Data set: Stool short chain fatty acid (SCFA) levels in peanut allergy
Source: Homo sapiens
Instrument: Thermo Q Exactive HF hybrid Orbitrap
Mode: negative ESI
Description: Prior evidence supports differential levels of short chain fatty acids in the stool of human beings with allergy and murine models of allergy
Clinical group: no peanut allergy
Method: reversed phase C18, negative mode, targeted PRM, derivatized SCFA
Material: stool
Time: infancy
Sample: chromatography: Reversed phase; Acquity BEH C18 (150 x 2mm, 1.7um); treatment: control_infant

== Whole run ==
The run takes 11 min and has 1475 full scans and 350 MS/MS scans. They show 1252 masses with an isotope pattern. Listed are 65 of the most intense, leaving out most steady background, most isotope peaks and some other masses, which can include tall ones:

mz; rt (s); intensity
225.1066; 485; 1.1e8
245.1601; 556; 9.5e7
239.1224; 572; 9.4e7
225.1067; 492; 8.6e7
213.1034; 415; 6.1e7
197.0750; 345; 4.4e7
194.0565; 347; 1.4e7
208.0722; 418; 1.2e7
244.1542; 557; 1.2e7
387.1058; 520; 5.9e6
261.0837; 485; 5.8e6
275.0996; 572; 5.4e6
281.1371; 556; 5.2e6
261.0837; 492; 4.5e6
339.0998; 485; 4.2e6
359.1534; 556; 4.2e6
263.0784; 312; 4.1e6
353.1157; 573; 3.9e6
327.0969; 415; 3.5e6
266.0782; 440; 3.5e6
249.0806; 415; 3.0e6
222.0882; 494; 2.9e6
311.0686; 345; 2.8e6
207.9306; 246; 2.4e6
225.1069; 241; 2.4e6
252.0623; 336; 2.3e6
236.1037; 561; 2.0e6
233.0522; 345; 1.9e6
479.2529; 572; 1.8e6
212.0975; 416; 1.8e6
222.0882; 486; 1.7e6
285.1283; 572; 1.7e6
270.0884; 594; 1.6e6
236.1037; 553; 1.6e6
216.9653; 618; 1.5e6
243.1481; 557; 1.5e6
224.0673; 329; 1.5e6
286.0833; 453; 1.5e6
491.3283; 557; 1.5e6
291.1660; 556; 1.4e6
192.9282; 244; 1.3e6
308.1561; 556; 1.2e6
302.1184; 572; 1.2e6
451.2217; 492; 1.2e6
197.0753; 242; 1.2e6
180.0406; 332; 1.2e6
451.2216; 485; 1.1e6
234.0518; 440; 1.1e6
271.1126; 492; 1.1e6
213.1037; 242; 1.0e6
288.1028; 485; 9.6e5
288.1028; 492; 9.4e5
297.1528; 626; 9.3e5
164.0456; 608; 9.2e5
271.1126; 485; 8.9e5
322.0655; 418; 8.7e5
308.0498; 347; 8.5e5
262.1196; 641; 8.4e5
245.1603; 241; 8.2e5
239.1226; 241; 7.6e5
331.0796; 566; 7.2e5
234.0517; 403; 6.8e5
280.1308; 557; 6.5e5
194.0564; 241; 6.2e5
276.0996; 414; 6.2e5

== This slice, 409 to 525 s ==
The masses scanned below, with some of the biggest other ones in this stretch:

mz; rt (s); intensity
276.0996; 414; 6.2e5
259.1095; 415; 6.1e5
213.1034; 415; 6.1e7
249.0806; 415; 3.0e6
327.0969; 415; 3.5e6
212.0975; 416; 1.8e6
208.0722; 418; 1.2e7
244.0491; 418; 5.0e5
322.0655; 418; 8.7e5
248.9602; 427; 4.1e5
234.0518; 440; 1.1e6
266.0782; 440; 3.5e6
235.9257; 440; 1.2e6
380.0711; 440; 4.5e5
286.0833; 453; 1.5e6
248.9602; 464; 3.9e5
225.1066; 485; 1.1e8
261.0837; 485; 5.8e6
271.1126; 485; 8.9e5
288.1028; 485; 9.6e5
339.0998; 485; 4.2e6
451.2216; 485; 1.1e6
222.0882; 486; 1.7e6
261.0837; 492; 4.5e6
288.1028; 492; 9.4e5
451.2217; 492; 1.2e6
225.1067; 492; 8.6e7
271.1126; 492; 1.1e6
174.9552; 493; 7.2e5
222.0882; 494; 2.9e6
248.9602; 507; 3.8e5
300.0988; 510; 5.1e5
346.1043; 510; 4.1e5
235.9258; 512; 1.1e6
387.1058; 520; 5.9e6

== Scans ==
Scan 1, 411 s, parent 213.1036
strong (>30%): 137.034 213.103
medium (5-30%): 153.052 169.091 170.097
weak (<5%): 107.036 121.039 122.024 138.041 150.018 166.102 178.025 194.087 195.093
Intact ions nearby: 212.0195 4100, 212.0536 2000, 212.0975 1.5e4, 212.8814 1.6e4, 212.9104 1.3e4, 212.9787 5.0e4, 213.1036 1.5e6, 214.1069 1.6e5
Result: Losses from the precursor: HNCO to 170.097.

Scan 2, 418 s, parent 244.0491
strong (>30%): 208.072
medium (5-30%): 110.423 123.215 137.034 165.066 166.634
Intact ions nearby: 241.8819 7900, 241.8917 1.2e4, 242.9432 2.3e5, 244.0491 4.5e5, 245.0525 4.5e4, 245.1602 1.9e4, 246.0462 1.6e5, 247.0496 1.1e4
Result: Tentative composition C9H11ClN3O3-. Estimated probability 0.67.
Peak assignments:
  208.072 = C9H10N3O3- loss of HCl
  165.066 = C8H9N2O2- loss of CH2ClNO
Ranked candidates for C9H11N3O3 [M+Cl]-:
  N'-(4-nitrophenyl)propanehydrazide, CCC(=O)NNc1ccc([N+](=O)[O-])cc1, p=0.39
  2-(ethylamino)-5-nitrobenzamide, CCNc1ccc([N+](=O)[O-])cc1C(N)=O, p=0.04
  none of these, p=0.57

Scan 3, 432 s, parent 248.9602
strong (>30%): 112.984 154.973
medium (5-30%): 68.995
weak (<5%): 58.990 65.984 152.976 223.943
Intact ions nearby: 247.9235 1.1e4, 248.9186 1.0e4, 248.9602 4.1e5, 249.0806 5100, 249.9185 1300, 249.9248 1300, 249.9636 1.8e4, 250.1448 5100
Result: Likely inorganic or metal-containing ion. Estimated probability 0.80.

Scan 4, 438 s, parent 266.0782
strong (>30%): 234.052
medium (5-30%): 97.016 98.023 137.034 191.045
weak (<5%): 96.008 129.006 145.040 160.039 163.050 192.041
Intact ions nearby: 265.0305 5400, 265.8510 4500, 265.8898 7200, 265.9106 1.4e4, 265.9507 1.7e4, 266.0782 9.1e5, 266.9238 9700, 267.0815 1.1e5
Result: Losses from the precursor: CH4O to 234.052. Tentative formulas, best first: C11H12N3O5- 0.46.

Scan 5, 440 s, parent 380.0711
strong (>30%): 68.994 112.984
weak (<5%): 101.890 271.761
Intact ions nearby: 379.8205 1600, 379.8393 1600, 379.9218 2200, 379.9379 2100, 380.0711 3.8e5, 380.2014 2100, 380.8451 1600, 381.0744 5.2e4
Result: Likely inorganic or metal-containing ion. Estimated probability 0.65.

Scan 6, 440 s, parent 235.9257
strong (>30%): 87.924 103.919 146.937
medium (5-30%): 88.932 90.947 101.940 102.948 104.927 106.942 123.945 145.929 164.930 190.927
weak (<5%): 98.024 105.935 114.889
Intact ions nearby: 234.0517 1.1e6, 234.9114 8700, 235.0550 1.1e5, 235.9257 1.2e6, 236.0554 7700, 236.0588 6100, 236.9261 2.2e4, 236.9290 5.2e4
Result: Likely inorganic or metal-containing ion. Estimated probability 0.80.

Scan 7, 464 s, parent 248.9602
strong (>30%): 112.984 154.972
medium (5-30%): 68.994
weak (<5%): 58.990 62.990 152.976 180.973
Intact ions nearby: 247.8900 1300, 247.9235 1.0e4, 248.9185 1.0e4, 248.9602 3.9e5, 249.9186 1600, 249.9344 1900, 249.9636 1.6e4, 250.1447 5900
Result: Likely inorganic or metal-containing ion. Estimated probability 0.80.

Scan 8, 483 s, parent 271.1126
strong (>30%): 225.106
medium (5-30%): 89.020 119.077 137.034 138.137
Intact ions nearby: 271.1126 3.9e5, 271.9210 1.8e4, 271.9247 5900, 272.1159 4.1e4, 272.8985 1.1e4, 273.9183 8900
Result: Losses from the precursor: CH2O2 to 225.106. Tentative formulas, best first: C12H19N2O3S- 0.12.

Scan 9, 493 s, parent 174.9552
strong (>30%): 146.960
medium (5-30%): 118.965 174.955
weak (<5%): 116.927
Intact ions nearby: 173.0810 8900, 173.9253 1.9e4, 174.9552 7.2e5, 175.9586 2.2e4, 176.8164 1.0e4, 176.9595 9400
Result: Likely calcium adduct ion: CaC3H3O6-. Estimated probability 0.89.

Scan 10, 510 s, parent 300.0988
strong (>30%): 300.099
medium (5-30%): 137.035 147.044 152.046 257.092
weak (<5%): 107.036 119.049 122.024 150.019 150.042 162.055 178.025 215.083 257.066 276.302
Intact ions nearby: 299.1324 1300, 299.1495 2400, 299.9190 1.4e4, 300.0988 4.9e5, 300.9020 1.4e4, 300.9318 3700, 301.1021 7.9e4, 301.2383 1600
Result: Tentative composition C15H14N3O4-. Estimated probability 0.83.
Peak assignments:
  300.099 = C15H14N3O4- (precursor)
  257.092 = C14H13N2O3- loss of HNCO
  178.025 = C7H4N3O3-
  162.055 = C9H8NO2-
  152.046 = C6H6N3O2-
  150.042 = C7H6N2O2-•
  150.019 = C7H4NO3-
  147.044 = C9H7O2-
  122.024 = C6H4NO2-
  119.049 = C6H5N3-•

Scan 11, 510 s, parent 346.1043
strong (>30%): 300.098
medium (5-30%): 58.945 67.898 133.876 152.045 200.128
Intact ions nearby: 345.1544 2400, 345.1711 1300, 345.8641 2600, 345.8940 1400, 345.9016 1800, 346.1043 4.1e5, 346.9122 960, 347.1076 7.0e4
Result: Tentative composition C16H16N3O6-. Estimated probability 0.75.
Peak assignments:
  300.098 = C15H14N3O4- loss of CH2O2
  152.045 = C6H6N3O2-

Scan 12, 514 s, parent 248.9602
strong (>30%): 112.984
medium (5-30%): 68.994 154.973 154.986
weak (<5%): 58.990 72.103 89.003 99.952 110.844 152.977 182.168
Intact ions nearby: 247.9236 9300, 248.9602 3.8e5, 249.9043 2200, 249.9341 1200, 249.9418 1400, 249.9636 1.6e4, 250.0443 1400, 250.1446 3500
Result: Likely inorganic or metal-containing ion. Estimated probability 0.80.

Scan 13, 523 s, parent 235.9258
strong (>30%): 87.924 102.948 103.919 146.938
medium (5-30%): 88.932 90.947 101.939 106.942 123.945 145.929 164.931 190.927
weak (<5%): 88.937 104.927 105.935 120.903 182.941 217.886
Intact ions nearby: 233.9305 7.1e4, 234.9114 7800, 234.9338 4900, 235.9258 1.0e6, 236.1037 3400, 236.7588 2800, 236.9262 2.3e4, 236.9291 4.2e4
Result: Likely inorganic or metal-containing ion. Estimated probability 0.80.

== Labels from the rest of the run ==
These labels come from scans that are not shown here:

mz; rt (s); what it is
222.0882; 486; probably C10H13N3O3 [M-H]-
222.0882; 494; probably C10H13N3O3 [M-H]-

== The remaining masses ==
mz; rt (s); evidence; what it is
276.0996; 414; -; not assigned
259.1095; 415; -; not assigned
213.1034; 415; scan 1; not assigned
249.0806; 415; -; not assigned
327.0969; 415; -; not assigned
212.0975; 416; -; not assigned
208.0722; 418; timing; probably [M-H]- of the molecule that gives 244.0491 (tentatively C9H11N3O3)
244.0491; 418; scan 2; tentatively C9H11ClN3O3-, which with 208.0722 and 322.0655 fits [M+Cl]- of C9H11N3O3
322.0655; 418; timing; probably [M+CF3COO]- of the molecule that gives 244.0491 (tentatively C9H11N3O3)
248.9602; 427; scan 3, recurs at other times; probably an inorganic or metal-containing ion (perhaps background, or a peak's tail)
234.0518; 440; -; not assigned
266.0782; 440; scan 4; not assigned
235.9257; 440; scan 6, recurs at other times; probably an inorganic or metal-containing ion (perhaps background, or a peak's tail)
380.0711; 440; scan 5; probably an inorganic or metal-containing ion
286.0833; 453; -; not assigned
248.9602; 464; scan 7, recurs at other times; probably an inorganic or metal-containing ion (perhaps background, or a peak's tail)
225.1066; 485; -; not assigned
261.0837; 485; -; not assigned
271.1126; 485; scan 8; not assigned
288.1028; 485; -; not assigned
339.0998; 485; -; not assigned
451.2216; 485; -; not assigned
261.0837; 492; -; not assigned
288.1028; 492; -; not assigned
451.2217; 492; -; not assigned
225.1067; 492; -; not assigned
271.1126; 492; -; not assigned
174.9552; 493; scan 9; probably a calcium adduct ion
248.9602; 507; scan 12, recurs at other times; probably an inorganic or metal-containing ion (perhaps background, or a peak's tail)
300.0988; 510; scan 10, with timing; C15H14N3O4-, probably an in-source fragment of the molecule that gives 346.1043 (tentatively C16H16N3O6-)
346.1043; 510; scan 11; tentatively C16H16N3O6-
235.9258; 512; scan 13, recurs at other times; probably an inorganic or metal-containing ion (perhaps background, or a peak's tail)
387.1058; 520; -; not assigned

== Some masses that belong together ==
- At 418 s, 3 masses probably come from one molecule, C9H11N3O3: 244.0491 [M+Cl]-, 208.0722 [M-H]- and 322.0655 [M+CF3COO]-.